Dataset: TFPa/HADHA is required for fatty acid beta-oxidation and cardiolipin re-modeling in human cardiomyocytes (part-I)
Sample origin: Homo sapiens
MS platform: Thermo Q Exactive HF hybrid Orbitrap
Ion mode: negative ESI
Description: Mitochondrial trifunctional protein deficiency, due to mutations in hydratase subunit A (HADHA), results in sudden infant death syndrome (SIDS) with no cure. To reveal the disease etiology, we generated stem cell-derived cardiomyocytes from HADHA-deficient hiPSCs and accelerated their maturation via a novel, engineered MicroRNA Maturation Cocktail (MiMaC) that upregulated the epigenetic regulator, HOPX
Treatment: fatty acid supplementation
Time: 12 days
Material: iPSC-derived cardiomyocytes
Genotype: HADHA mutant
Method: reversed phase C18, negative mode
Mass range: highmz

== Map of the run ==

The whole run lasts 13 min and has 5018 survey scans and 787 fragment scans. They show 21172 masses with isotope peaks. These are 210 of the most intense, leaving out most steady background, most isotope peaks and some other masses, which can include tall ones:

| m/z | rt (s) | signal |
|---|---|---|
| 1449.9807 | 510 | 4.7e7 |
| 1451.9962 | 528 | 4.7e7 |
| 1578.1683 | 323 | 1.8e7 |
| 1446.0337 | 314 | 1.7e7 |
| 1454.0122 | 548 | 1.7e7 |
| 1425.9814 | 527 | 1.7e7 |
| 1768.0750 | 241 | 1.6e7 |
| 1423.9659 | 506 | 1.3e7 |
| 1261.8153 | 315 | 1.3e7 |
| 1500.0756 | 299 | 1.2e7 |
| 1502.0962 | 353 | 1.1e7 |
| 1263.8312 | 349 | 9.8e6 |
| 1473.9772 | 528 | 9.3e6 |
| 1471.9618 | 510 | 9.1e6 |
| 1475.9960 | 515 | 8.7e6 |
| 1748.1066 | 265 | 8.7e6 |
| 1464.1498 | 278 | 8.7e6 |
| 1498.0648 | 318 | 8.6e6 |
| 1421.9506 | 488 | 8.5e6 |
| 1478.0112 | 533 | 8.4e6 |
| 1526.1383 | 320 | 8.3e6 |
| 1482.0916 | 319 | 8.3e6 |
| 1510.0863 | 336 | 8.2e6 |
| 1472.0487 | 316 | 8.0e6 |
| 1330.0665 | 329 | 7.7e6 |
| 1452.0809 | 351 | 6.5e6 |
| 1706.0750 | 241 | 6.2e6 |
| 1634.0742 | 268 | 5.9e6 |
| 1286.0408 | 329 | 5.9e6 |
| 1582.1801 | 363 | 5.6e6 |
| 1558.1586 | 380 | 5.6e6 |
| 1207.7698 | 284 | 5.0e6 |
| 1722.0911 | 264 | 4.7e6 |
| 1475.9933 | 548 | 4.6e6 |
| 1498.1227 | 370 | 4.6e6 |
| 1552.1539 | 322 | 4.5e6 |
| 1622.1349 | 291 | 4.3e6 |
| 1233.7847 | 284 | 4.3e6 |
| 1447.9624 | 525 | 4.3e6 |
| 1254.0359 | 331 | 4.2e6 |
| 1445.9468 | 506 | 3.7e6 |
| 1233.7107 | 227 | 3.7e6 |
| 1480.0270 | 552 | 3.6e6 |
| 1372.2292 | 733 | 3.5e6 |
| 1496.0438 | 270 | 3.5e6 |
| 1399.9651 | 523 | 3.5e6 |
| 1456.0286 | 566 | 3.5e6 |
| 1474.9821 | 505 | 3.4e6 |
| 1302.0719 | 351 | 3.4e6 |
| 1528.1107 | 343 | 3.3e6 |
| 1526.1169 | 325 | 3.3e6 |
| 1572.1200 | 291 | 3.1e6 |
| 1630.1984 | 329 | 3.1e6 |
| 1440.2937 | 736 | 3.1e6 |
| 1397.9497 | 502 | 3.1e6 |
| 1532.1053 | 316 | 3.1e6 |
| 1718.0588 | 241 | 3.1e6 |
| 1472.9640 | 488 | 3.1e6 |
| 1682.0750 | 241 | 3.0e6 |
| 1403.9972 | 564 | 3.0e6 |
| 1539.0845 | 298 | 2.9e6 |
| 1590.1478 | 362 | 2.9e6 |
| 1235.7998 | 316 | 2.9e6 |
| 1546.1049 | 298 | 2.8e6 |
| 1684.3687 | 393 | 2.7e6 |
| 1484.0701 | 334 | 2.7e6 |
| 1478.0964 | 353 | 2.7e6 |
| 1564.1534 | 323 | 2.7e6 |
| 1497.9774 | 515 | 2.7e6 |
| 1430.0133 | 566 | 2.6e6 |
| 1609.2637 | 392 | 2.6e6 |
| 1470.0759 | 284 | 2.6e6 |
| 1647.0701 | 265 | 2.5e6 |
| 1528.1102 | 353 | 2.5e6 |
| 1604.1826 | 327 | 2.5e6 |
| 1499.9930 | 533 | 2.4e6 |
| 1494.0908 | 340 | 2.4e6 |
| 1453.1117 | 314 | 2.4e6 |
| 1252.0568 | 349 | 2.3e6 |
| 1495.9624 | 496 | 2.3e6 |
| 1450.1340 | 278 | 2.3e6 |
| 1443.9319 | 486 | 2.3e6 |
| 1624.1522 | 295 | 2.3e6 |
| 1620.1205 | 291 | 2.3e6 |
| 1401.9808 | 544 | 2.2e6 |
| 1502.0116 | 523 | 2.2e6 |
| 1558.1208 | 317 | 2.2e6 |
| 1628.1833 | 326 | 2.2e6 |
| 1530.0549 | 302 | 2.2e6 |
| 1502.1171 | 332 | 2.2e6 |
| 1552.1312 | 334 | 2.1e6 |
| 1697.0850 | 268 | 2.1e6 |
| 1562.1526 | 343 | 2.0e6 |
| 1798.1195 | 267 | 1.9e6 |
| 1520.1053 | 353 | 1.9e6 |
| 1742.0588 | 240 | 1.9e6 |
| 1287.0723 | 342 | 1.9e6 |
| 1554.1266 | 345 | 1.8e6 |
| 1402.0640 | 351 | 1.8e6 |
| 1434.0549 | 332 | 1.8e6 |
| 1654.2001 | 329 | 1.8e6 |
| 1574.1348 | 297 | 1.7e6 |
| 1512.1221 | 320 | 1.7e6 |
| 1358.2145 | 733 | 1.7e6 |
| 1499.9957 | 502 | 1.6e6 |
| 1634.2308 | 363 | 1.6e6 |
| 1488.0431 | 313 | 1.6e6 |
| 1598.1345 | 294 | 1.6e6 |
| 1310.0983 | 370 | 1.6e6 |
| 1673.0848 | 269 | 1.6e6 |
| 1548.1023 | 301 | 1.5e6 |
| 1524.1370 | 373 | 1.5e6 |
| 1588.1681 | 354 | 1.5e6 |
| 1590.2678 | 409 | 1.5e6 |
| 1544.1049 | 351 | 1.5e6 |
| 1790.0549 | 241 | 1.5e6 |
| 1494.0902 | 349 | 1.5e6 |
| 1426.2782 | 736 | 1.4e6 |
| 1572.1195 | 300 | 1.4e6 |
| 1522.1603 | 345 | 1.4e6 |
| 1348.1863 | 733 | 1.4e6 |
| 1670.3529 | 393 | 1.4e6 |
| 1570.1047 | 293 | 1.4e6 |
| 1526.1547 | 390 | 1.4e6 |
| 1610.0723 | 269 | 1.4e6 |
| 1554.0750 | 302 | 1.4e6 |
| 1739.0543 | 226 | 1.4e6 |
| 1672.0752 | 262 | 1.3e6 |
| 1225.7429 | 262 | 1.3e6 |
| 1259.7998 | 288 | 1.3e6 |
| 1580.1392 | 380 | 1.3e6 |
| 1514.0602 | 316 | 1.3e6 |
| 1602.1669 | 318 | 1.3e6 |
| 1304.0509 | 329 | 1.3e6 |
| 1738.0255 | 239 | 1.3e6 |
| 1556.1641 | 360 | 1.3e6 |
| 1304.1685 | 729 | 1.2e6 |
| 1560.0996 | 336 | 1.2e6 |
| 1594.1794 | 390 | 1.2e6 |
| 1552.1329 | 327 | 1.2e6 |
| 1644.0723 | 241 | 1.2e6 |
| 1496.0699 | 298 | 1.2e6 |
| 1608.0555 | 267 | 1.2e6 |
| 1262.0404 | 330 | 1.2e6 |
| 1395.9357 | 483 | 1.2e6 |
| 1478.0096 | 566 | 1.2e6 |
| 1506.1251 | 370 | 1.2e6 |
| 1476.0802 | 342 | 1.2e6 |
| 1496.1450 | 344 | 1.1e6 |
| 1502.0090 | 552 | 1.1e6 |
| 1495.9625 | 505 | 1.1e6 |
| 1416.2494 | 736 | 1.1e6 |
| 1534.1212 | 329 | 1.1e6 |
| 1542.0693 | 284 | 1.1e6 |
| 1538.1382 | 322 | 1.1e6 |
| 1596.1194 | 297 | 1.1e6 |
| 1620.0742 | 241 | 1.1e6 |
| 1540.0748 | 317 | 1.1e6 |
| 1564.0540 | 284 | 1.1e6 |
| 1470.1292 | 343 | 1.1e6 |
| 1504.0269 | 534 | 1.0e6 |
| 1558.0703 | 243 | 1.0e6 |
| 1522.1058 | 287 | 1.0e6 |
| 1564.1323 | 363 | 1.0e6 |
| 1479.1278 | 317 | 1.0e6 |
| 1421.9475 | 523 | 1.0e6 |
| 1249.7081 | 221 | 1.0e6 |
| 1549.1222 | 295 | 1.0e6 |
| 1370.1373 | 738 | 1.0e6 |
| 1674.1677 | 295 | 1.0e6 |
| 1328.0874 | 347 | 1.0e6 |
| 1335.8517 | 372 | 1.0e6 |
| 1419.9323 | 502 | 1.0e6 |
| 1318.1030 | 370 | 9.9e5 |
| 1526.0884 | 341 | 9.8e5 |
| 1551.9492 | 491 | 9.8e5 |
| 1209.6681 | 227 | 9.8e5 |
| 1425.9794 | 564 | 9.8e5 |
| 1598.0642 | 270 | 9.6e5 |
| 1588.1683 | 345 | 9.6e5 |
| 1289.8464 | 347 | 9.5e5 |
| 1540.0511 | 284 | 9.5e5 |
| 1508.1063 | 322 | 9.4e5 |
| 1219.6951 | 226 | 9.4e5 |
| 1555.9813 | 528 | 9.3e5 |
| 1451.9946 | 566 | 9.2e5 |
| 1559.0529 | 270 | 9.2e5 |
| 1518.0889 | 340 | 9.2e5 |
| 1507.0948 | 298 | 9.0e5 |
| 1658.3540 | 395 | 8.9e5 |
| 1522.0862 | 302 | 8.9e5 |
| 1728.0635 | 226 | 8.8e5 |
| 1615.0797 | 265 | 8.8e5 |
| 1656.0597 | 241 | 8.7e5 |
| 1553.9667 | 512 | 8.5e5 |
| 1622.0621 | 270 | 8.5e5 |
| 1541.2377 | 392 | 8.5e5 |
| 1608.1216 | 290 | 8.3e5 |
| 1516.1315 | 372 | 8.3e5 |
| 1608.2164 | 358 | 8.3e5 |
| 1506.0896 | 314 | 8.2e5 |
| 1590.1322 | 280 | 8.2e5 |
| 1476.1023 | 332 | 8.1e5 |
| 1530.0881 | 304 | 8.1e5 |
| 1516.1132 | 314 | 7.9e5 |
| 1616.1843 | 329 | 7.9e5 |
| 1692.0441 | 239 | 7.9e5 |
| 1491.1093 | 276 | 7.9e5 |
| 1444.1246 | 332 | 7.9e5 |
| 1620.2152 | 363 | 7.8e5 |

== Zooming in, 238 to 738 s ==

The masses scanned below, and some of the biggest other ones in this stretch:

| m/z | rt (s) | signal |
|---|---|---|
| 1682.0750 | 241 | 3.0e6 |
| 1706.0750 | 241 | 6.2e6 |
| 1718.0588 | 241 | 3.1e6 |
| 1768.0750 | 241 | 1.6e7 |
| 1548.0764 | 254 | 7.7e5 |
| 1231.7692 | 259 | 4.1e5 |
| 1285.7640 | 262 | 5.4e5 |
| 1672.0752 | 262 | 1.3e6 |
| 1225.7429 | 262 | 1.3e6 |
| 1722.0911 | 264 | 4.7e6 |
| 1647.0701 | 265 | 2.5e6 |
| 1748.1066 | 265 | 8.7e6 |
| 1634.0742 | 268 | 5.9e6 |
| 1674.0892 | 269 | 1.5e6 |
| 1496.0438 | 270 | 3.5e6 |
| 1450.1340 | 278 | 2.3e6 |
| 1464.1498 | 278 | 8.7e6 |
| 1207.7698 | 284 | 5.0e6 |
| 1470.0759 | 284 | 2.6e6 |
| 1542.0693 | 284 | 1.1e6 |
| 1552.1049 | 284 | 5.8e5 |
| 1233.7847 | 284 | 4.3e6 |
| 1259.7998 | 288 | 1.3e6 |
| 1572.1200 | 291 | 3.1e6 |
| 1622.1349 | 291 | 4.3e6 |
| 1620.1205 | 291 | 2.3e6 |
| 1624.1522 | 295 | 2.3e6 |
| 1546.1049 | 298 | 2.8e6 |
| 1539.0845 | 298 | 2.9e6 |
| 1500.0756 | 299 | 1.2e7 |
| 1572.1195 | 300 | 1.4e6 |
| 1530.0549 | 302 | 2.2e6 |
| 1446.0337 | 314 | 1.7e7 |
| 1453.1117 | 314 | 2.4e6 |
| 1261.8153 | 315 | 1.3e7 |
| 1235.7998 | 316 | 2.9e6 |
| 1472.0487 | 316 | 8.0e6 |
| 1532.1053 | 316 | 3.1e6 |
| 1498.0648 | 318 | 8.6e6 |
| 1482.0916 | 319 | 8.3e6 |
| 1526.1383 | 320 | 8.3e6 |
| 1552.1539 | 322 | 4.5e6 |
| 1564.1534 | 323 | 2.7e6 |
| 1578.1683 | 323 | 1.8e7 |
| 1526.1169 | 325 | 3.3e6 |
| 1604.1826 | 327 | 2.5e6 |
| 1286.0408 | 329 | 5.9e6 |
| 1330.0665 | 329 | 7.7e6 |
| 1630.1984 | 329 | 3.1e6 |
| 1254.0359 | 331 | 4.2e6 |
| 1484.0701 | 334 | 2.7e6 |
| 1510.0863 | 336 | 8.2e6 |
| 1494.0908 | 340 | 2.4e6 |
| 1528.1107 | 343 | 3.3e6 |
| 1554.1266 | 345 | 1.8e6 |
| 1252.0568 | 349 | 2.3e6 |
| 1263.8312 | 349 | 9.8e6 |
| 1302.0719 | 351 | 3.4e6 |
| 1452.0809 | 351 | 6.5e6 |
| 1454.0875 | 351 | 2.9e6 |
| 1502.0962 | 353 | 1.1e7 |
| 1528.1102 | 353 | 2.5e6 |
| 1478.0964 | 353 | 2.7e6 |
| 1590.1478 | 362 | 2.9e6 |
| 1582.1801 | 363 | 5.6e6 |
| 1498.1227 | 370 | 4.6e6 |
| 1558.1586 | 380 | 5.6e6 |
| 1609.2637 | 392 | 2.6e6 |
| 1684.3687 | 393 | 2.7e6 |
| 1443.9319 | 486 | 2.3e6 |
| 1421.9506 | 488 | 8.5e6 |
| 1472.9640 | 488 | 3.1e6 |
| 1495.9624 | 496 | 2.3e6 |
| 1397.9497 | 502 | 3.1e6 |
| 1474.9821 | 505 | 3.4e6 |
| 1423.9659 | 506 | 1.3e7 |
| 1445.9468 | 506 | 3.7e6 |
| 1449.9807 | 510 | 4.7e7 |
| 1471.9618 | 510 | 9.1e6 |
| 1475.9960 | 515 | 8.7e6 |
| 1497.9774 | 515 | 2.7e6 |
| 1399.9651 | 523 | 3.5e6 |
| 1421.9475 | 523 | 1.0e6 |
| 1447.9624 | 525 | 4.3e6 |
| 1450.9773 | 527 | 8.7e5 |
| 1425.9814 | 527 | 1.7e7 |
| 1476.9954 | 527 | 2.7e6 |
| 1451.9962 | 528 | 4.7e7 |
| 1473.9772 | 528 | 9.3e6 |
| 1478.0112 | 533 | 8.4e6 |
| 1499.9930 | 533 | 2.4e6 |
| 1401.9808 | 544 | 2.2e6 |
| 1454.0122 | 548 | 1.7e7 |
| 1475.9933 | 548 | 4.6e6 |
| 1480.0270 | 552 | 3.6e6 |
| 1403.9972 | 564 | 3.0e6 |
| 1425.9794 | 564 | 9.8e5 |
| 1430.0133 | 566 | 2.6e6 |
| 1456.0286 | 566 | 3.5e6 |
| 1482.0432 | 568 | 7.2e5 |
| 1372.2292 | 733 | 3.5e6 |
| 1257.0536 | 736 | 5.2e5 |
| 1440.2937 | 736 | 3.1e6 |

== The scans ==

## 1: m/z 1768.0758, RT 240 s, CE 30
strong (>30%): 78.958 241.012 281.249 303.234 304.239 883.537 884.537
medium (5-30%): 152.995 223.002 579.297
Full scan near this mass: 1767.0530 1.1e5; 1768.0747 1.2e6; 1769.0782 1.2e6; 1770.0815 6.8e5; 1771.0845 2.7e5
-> Ion formula C94H161O26P2-; adduct and structure open. Estimated probability 0.93. Likely class: Glycerophospholipids. This ion alone may not settle the call.

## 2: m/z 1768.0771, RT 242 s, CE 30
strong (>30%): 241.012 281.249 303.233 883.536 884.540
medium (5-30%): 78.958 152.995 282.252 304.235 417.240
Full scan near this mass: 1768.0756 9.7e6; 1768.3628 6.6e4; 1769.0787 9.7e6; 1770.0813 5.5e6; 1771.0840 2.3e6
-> Ion formula C94H161O26P2-; adduct and structure open. This ion alone may not settle the call.

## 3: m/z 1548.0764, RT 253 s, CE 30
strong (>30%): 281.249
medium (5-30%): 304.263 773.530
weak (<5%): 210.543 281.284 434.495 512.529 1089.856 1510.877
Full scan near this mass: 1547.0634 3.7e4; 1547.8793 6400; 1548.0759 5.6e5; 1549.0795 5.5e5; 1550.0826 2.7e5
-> Best ion formula, uncertain: C84H157O20P2-.

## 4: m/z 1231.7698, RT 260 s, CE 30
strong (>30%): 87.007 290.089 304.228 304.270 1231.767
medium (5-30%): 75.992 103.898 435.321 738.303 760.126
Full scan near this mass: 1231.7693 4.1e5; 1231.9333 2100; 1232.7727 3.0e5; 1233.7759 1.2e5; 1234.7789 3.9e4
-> Best ion formula, uncertain: C63H111N2O21-. Estimated probability 0.57.
Ranked candidates for C63H112N2O21 [M-H]-: GM3 d20:1/20:2, CCCCCC=CCC=CCCCCCCCCCC(=O)NC(COC1OC(CO)C(OC2OC(CO)C(O)C(OC3(C(=O)O)CC(O)C(NC(C)=O)C(C(O)C(O)CO)O3)C2O)C(O)C1O)C(O)C=CCCCCCCCCCCCCCCC, p=0.39; not listed, p=0.61

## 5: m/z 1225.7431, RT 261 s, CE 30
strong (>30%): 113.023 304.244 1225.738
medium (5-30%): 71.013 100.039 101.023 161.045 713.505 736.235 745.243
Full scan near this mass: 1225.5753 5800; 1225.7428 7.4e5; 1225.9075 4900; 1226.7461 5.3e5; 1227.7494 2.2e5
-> Best ion formula, uncertain: C60H109N2O23-. This scan alone may not settle the call.

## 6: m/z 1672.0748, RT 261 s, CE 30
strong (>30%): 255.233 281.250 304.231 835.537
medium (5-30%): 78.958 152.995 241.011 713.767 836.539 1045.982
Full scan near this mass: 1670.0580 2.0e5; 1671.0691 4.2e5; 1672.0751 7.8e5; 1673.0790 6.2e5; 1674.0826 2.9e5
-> Best ion formula, uncertain: C86H161O26P2-. Estimated probability 0.86. Likely class: Glycerophospholipids. This ion alone may not settle the call.

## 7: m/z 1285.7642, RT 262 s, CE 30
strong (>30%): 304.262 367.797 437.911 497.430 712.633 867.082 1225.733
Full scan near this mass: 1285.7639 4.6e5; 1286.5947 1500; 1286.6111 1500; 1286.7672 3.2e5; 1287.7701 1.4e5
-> Best ion formula, uncertain: C62H113N2O25-. This ion alone may not settle the call. Estimated probability 0.68.

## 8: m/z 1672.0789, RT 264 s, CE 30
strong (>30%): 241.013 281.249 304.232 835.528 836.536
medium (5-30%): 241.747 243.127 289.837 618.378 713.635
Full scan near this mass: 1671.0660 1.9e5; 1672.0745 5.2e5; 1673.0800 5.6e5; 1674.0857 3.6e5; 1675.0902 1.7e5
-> Best ion formula, uncertain: C86H161O26P2-. This ion alone may not settle the call. Some main peaks are unassigned, so the spectrum may be mixed.

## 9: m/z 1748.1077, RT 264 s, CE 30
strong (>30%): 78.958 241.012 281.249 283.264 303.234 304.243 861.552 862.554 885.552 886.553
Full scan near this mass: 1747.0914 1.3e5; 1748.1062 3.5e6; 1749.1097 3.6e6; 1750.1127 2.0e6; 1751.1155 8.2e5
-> Best ion formula, uncertain: C92H165O26P2-. This ion alone may not settle the call. Some main peaks are unassigned, so the spectrum may be mixed.

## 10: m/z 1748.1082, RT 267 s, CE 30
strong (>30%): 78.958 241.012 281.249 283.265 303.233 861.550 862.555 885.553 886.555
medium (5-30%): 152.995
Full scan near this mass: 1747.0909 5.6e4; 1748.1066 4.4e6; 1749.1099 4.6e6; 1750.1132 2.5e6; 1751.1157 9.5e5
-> Best ion formula, uncertain: C92H165O26P2-. This ion alone may not settle the call.

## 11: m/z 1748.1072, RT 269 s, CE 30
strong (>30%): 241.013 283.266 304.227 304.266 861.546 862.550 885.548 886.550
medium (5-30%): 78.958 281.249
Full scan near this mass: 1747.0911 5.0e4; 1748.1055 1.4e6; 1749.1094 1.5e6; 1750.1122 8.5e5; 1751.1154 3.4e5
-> Best ion formula, uncertain: C92H165O26P2-. This ion alone may not settle the call. Some main peaks are unassigned, so the spectrum may be mixed.

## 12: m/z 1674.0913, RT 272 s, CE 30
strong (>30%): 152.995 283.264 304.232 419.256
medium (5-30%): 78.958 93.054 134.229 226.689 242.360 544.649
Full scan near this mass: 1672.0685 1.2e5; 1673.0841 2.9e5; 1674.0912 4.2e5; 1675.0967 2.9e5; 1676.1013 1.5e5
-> Likely the lipid PS 40:5 (C46H80NO10P, [2M-H]-). This ion alone may not settle the call. Estimated probability 0.86.

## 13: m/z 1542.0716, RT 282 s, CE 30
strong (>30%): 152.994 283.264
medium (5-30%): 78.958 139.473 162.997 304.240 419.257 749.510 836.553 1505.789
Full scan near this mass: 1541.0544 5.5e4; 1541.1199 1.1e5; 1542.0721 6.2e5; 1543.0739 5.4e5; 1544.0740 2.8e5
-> Likely the lipid PS O-36:3 (C42H78NO9P, [2M-H]-). This ion alone may not settle the call. Estimated probability 0.78.

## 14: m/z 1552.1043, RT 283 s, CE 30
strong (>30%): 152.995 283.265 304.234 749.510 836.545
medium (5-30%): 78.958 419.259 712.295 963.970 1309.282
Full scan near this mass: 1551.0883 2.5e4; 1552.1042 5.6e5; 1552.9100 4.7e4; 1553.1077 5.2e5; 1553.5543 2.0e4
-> Best ion formula, uncertain: C84H161O20P2-. This ion alone may not settle the call.

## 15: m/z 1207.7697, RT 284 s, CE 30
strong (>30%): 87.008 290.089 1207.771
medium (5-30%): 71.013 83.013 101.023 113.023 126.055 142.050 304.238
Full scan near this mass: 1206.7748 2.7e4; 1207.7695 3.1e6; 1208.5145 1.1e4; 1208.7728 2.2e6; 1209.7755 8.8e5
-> Likely formula C61H112N2O21 ([M-H]-, ion C61H111N2O21-). This scan alone may not settle the call. Estimated probability 0.72.
Ranked candidates for C61H112N2O21 [M-H]-: GM3 d18:1/20:0, CCCCCCCCCCCCCC=CC(O)C(COC1OC(CO)C(OC2OC(CO)C(O)C(OC3(C(=O)O)CC(O)C(NC(C)=O)C(C(O)C(O)CO)O3)C2O)C(O)C1O)NC(=O)CCCCCCCCCCCCCCCCCCC, p=0.12; GM3 d20:0/18:1, CCCCCCC=CCCCCCCCCCC(=O)NC(COC1OC(CO)C(OC2OC(CO)C(O)C(OC3(C(=O)O)CC(O)C(NC(C)=O)C(C(O)C(O)CO)O3)C2O)C(O)C1O)C(O)CCCCCCCCCCCCCCCCC, p=0.12; GM3 d20:1/18:0, CCCCCCCCCCCCCCCC=CC(O)C(COC1OC(CO)C(OC2OC(CO)C(O)C(OC3(C(=O)O)CC(O)C(NC(C)=O)C(C(O)C(O)CO)O3)C2O)C(O)C1O)NC(=O)CCCCCCCCCCCCCCCCC, p=0.10; GM3 d18:0/20:1, CCCCCCCCC=CCCCCCCCCCC(=O)NC(COC1OC(CO)C(OC2OC(CO)C(O)C(OC3(C(=O)O)CC(O)C(NC(C)=O)C(C(O)C(O)CO)O3)C2O)C(O)C1O)C(O)CCCCCCCCCCCCCCC, p=0.06; not listed, p=0.60

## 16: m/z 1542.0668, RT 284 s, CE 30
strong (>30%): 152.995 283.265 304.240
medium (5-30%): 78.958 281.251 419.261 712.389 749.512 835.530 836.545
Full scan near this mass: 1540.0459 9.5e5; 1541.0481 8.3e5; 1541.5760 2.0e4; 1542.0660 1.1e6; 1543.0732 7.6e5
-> Likely the lipid PS O-36:3 (C42H78NO9P, [2M-H]-). This ion alone may not settle the call. Estimated probability 0.76.

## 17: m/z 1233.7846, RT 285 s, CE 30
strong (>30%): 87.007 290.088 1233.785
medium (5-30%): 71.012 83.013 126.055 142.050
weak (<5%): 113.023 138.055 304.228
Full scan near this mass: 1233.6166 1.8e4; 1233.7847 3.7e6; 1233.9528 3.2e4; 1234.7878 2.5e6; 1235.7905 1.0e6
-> [M-H]- of C63H114N2O21; a weak lead is GM3 d20:1/20:1, CCCCCCCCC=CCCCCCCCCCC(=O)NC(COC1OC(CO)C(OC2OC(CO)C(O)C(OC3(C(=O)O)CC(O)C(NC(C)=O)C(C(O)C(O)CO)O3)C2O)C(O)C1O)C(O)C=CCCCCCCCCCCCCCCC or something close to it. Estimated probability 0.51. Likely class: Sphingolipids. This scan alone may not settle the call.
Ranked candidates for C63H114N2O21 [M-H]-: GM3 d20:1/20:1, CCCCCCCCC=CCCCCCCCCCC(=O)NC(COC1OC(CO)C(OC2OC(CO)C(O)C(OC3(C(=O)O)CC(O)C(NC(C)=O)C(C(O)C(O)CO)O3)C2O)C(O)C1O)C(O)C=CCCCCCCCCCCCCCCC, p=0.10; GM3 d18:1/22:1, CCCCCCCCC=CCCCCCCCCCCCC(=O)NC(COC1OC(CO)C(OC2OC(CO)C(O)C(OC3(C(=O)O)CC(O)C(NC(C)=O)C(C(O)C(O)CO)O3)C2O)C(O)C1O)C(O)C=CCCCCCCCCCCCCC, p=0.09; not listed, p=0.81

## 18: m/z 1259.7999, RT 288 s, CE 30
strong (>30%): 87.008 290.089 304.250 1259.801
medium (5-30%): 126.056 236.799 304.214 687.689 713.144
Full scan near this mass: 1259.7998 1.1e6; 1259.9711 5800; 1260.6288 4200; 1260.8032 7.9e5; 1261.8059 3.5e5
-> Best ion formula, uncertain: C65H115N2O21-. Estimated probability 0.65.

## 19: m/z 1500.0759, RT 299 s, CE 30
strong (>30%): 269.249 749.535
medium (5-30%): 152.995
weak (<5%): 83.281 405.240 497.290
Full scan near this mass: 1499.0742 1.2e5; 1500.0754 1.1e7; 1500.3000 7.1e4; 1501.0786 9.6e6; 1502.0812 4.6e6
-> Ion formula C80H157O20P2-; adduct and structure open. Estimated probability 0.97. Likely class: Glycerophospholipids. This ion alone may not settle the call.

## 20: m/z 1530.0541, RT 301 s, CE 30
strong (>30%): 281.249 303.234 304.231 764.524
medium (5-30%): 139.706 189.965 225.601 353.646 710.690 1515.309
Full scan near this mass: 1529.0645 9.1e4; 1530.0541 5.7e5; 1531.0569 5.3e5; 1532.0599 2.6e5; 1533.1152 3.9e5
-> Ion formula C86H151N2O16P2-; adduct and structure open. This ion alone may not settle the call.

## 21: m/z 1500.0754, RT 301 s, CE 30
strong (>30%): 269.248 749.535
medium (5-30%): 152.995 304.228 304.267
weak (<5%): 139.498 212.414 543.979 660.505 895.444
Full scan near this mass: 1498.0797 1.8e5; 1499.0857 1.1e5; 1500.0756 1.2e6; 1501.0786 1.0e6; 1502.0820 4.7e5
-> Ion formula C80H157O20P2-; adduct and structure open. Estimated probability 0.96. Likely class: Glycerophospholipids. This ion alone may not settle the call.

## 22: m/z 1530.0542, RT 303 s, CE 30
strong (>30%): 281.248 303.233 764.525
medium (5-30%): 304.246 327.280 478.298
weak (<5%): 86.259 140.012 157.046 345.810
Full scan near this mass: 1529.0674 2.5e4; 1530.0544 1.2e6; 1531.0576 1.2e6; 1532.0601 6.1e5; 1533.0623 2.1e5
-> Ion formula C86H151N2O16P2-; adduct and structure open. Estimated probability 0.95. Likely class: Glycerophospholipids. This ion alone may not settle the call.

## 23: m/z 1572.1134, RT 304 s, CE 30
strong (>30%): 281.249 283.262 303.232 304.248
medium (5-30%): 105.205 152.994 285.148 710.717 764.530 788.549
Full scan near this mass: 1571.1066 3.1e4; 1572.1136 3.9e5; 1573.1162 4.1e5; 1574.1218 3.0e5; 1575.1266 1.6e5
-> Best ion formula, uncertain: C87H161O19P2-.

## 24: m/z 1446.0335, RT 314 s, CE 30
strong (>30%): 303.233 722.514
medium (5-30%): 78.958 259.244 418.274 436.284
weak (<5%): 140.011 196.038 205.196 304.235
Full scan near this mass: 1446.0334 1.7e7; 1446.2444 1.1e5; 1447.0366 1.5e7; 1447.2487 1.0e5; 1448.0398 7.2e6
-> Best ion formula, uncertain: C82H147N2O14P2-. Estimated probability 0.87. Likely class: Glycerophospholipids. This ion alone may not settle the call.

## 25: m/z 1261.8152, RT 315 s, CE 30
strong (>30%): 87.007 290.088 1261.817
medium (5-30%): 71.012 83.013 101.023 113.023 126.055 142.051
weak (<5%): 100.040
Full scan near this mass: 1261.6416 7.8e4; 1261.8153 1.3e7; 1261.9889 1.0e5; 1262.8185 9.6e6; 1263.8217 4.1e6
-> Likely formula C65H118N2O21 ([M-H]-, ion C65H117N2O21-). Estimated probability 0.88. Likely class: Sphingolipids.
Ranked candidates for C65H118N2O21 [M-H]-: GM3 d18:1/24:1, CCCCCCCCC=CCCCCCCCCCCCCCC(=O)NC(COC1OC(CO)C(OC2OC(CO)C(O)C(OC3(C(=O)O)CC(O)C(NC(C)=O)C(C(O)C(O)CO)O3)C2O)C(O)C1O)C(O)C=CCCCCCCCCCCCCC, p=0.18; GM3 d20:1/22:1, CCCCCCCCC=CCCCCCCCCCCCC(=O)NC(COC1OC(CO)C(OC2OC(CO)C(O)C(OC3(C(=O)O)CC(O)C(NC(C)=O)C(C(O)C(O)CO)O3)C2O)C(O)C1O)C(O)C=CCCCCCCCCCCCCCCC, p=0.12; CCCCCCC=CCCCCCCCCCC(=O)NC(COC1OC(CO)C(OC2OC(CO)C(O)C(OC3(C(=O)O)CC(O)C(NC(C)=O)C(C(O)C(O)CO)O3)C2O)C(O)C1O)C(O)C=CCCCCCCCCCCCCCCCCCCC, p=0.04; not listed, p=0.66

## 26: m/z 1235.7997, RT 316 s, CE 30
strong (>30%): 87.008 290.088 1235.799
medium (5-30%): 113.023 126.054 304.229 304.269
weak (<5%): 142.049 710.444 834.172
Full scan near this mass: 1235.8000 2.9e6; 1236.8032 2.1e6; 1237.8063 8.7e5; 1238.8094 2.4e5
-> Likely formula C63H116N2O21 ([M-H]-, ion C63H115N2O21-). Estimated probability 0.70. Likely class: Sphingolipids.

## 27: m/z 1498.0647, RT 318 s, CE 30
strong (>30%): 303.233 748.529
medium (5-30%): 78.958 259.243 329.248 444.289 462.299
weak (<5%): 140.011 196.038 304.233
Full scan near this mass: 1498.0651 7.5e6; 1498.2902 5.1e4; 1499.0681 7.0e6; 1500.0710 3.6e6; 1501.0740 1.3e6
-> Best ion formula, uncertain: C86H151N2O14P2-. This ion alone may not settle the call. Estimated probability 0.84.

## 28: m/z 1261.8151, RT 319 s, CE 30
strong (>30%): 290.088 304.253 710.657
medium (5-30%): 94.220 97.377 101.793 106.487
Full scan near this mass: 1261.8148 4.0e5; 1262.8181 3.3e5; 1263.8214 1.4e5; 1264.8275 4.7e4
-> Likely formula C65H118N2O21 ([M-H]-, ion C65H117N2O21-). Estimated probability 0.72. Likely class: Sphingolipids.
Ranked candidates for C65H118N2O21 [M-H]-: GM3 d18:1/24:1, CCCCCCCCC=CCCCCCCCCCCCCCC(=O)NC(COC1OC(CO)C(OC2OC(CO)C(O)C(OC3(C(=O)O)CC(O)C(NC(C)=O)C(C(O)C(O)CO)O3)C2O)C(O)C1O)C(O)C=CCCCCCCCCCCCCC, p=0.35; GM3 d20:1/22:1, CCCCCCCCC=CCCCCCCCCCCCC(=O)NC(COC1OC(CO)C(OC2OC(CO)C(O)C(OC3(C(=O)O)CC(O)C(NC(C)=O)C(C(O)C(O)CO)O3)C2O)C(O)C1O)C(O)C=CCCCCCCCCCCCCCCC, p=0.06; GM3 d20:0/22:2, CCCCCC=CCC=CCCCCCCCCCCCC(=O)NC(COC1OC(CO)C(OC2OC(CO)C(O)C(OC3(C(=O)O)CC(O)C(NC(C)=O)C(C(O)C(O)CO)O3)C2O)C(O)C1O)C(O)CCCCCCCCCCCCCCCCC, p=0.04; CCCCCCCCCC=CCCCCCCCCCCCCC(=O)NC(COC1OC(CO)C(OC2OC(CO)C(O)C(OC3(C(=O)O)CC(O)C(NC(C)=O)C(C(O)C(O)CO)O3)C2O)C(O)C1O)C(O)C=CCCCCCCCCCCCCC, p=0.03; not listed, p=0.52

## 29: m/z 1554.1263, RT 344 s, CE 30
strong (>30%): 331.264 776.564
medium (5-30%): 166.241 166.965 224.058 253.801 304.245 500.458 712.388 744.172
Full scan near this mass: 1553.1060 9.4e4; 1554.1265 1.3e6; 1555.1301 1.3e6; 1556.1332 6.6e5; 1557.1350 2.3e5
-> Likely the lipid PE O-40:6 (C45H80NO7P, [2M-H]-). This ion alone may not settle the call. Estimated probability 0.73.

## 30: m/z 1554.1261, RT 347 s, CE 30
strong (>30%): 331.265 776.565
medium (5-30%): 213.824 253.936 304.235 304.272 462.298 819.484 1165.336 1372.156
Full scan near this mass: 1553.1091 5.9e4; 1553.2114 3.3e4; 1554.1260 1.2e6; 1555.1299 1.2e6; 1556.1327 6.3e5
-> Likely the lipid PE O-40:6 (C45H80NO7P, [2M-H]-). This ion alone may not settle the call. Estimated probability 0.83.

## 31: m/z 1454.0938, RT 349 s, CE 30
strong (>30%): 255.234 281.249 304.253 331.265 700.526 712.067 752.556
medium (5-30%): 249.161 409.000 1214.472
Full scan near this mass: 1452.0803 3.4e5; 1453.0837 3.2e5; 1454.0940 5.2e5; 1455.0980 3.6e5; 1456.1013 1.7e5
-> Likely the lipid PE O-36:3 (C41H78NO7P, [2M-H]-). This ion alone may not settle the call. Estimated probability 0.82.

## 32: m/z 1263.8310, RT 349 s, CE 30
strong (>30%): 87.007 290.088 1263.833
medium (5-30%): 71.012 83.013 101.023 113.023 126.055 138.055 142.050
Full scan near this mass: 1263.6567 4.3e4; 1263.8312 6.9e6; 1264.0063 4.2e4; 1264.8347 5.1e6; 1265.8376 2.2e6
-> Likely formula C65H120N2O21 ([M-H]-, ion C65H119N2O21-). Estimated probability 0.80. Likely class: Sphingolipids. This scan alone may not settle the call.
Ranked candidates for C65H120N2O21 [M-H]-: GM3 d18:1/24:0, CCCCCCCCCCCCCC=CC(O)C(COC1OC(CO)C(OC2OC(CO)C(O)C(OC3(C(=O)O)CC(O)C(NC(C)=O)C(C(O)C(O)CO)O3)C2O)C(O)C1O)NC(=O)CCCCCCCCCCCCCCCCCCCCCCC, p=0.10; GM3 d20:1/22:0, CCCCCCCCCCCCCCCC=CC(O)C(COC1OC(CO)C(OC2OC(CO)C(O)C(OC3(C(=O)O)CC(O)C(NC(C)=O)C(C(O)C(O)CO)O3)C2O)C(O)C1O)NC(=O)CCCCCCCCCCCCCCCCCCCCC, p=0.08; not listed, p=0.82

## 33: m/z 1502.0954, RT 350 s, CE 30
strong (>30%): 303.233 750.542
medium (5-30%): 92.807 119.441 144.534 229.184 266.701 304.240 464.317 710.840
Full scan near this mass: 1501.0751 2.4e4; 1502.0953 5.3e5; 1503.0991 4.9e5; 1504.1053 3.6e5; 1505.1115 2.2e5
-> Ion formula C86H155N2O14P2-; adduct and structure open. Estimated probability 0.96. Likely class: Glycerophospholipids. This ion alone may not settle the call.

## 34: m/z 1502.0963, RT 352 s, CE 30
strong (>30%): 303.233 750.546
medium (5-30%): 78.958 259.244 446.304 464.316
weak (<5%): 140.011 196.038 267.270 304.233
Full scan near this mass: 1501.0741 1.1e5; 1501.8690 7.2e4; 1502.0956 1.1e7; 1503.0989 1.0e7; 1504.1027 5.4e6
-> Ion formula C86H155N2O14P2-; adduct and structure open. Estimated probability 0.95. Likely class: Glycerophospholipids. This ion alone may not settle the call.

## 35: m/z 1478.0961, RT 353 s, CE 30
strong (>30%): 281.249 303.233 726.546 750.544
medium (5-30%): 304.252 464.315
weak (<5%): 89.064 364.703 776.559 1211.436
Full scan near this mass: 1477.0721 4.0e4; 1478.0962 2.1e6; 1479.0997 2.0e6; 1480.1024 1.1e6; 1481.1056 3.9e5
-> Best ion formula, uncertain: C84H155N2O14P2-. This ion alone may not settle the call. Estimated probability 0.85.

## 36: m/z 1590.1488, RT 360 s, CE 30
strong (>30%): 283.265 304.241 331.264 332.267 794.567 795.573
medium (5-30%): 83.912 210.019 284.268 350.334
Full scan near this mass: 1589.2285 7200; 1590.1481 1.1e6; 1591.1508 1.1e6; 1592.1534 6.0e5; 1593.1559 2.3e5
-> Lipid PE 40:4 (C45H82NO8P, [2M-H]-); chains and positions are not fixed. This ion alone may not settle the call. Estimated probability 0.91.

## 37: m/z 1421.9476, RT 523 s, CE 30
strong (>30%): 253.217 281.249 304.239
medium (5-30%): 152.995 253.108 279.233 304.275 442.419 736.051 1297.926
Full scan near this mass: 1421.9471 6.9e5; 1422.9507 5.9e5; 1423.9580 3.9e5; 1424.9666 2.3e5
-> Best ion formula, uncertain: C77H140NaO17P2-. This ion alone may not settle the call. Estimated probability 0.69.

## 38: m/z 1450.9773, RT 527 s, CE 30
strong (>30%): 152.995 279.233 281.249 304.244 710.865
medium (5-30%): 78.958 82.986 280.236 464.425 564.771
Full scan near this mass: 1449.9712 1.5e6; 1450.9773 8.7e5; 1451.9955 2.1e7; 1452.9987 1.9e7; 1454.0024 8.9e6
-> Best ion formula, uncertain: C81H143O17P2-. What was isolated is the M+1 isotope of that ion.

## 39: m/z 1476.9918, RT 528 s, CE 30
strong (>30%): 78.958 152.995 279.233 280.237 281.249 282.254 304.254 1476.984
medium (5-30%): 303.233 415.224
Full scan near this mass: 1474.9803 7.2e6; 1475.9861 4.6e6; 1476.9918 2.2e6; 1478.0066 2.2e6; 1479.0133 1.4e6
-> Tentatively the lipid CL 74:8 (C83H146O17P2, [M-H]-). What was isolated is the M+1 isotope of that ion. Estimated probability 0.67.

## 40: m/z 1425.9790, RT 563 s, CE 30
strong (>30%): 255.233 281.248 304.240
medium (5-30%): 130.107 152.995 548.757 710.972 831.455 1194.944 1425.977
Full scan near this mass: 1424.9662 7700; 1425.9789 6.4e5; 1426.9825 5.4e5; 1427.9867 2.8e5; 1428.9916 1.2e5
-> Tentatively the lipid CL 70:5 (C79H144O17P2, [M-H]-). This scan alone may not settle the call. Estimated probability 0.69.

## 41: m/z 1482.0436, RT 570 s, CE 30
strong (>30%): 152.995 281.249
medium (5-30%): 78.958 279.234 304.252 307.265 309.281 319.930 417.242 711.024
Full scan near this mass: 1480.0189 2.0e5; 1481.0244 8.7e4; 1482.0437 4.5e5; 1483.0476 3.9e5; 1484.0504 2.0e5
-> Best ion formula, uncertain: C83H151O17P2-. Estimated probability 0.62.

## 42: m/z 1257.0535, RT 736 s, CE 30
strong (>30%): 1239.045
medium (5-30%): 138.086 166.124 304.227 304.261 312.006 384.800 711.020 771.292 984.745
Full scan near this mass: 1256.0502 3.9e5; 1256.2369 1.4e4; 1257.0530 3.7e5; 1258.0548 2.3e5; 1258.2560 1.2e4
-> Losses from the precursor: H2O to 1239.045.

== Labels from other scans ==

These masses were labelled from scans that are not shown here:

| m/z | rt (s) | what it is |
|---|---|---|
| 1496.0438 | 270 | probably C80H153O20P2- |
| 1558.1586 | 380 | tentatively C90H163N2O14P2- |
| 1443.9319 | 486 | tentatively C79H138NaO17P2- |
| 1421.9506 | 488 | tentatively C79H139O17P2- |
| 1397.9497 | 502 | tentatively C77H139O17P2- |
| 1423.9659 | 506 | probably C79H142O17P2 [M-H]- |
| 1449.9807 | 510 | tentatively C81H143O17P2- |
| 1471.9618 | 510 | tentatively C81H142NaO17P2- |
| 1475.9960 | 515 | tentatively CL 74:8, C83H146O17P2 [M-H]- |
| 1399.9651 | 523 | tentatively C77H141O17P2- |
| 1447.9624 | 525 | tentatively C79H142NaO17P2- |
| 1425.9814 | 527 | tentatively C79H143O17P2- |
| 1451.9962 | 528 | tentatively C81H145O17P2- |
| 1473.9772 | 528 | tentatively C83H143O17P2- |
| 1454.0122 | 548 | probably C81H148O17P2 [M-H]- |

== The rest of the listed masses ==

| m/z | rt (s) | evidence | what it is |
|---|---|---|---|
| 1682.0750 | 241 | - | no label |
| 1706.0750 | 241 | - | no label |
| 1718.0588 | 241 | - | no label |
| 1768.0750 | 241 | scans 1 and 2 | probably C94H161O26P2- |
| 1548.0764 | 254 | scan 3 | tentatively C84H157O20P2- |
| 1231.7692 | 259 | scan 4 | tentatively C63H111N2O21- |
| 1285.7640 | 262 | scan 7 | tentatively C62H113N2O25- |
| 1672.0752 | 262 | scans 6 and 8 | tentatively C86H161O26P2- |
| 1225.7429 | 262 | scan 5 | tentatively C60H109N2O23- |
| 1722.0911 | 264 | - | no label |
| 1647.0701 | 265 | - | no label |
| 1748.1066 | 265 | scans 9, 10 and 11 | tentatively C92H165O26P2- (the spectrum may be mixed) |
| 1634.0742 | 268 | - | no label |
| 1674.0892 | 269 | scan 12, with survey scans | probably an isotope peak of 1673.0848, and not the ion that its scan alone suggests |
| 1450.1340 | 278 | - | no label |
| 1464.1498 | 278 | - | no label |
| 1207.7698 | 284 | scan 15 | probably C61H112N2O21 [M-H]- |
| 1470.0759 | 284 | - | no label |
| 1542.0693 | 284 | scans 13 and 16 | likely PS O-36:3, C42H78NO9P [2M-H]- |
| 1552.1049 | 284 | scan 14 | tentatively C84H161O20P2- |
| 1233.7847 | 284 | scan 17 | tentatively GM3 d20:1/20:1 or an isomer, C63H114N2O21 [M-H]- |
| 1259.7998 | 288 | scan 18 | tentatively C65H115N2O21- |
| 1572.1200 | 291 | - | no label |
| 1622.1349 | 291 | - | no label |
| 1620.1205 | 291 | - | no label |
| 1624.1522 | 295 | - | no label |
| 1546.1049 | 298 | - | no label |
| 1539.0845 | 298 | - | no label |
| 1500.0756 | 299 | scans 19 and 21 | probably C80H157O20P2- |
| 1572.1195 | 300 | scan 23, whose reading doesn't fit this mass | no label |
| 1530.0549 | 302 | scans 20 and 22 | probably C86H151N2O16P2- |
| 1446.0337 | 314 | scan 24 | tentatively C82H147N2O14P2- |
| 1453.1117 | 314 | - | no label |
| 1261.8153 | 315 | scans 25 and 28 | probably C65H118N2O21 [M-H]- |
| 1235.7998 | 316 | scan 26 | probably C63H116N2O21 [M-H]- |
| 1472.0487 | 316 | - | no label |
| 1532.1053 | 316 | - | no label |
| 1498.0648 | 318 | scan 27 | tentatively C86H151N2O14P2- |
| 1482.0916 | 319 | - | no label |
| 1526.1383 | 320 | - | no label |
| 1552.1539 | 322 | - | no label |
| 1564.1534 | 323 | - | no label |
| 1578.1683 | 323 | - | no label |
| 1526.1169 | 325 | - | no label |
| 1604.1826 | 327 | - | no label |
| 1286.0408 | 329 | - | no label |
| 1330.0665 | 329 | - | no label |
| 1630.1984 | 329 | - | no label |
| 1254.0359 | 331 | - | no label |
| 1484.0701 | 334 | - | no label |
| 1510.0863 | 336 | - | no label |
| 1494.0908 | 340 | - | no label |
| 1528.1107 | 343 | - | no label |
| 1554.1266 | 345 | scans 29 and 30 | likely PE O-40:6, C45H80NO7P [2M-H]- |
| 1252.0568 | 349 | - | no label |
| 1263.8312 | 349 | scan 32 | probably C65H120N2O21 [M-H]- |
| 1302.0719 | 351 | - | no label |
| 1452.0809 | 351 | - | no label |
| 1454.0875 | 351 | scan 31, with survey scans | probably an isotope peak of 1452.0809, and not the ion that its scan alone suggests |
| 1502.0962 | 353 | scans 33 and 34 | probably C86H155N2O14P2- |
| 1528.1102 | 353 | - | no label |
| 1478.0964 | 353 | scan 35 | tentatively C84H155N2O14P2- |
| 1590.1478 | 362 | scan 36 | likely PE 40:4, C45H82NO8P [2M-H]- |
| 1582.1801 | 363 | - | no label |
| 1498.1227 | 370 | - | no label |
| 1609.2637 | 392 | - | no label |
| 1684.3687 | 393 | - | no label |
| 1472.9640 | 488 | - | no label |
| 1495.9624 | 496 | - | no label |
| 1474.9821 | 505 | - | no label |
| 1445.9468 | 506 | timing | probably [M+Na-2H]- of the molecule that gives 1423.9659 (C79H142O17P2) |
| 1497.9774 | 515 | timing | probably [M+Na-2H]- of the molecule that gives 1475.9960 (tentatively CL 74:8) |
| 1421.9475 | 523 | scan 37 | tentatively C77H140NaO17P2- |
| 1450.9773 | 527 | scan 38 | perhaps an isotope peak of C81H143O17P2- |
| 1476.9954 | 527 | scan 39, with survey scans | probably an isotope peak of 1473.9772 |
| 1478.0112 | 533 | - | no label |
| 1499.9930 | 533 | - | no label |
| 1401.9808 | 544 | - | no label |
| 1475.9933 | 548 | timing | probably [M+Na-2H]- of the molecule that gives 1454.0122 (C81H148O17P2) |
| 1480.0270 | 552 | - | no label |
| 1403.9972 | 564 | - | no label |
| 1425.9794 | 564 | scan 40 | tentatively CL 70:5, C79H144O17P2 [M-H]- |
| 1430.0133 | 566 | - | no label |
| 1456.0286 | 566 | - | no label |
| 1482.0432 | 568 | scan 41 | tentatively C83H151O17P2- |
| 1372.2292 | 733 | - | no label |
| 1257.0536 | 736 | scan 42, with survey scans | probably an isotope peak of 1256.0509 |
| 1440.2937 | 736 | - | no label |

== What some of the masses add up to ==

- At 506 s, 2 masses probably come from one molecule, C79H142O17P2: 1423.9659 [M-H]- and 1445.9468 [M+Na-2H]-.
- At 515 s, 2 masses probably come from one molecule, tentatively CL 74:8 (C83H146O17P2): 1475.9960 [M-H]- and 1497.9774 [M+Na-2H]-.
- At 548 s, 2 masses probably come from one molecule, C81H148O17P2: 1454.0122 [M-H]- and 1475.9933 [M+Na-2H]-.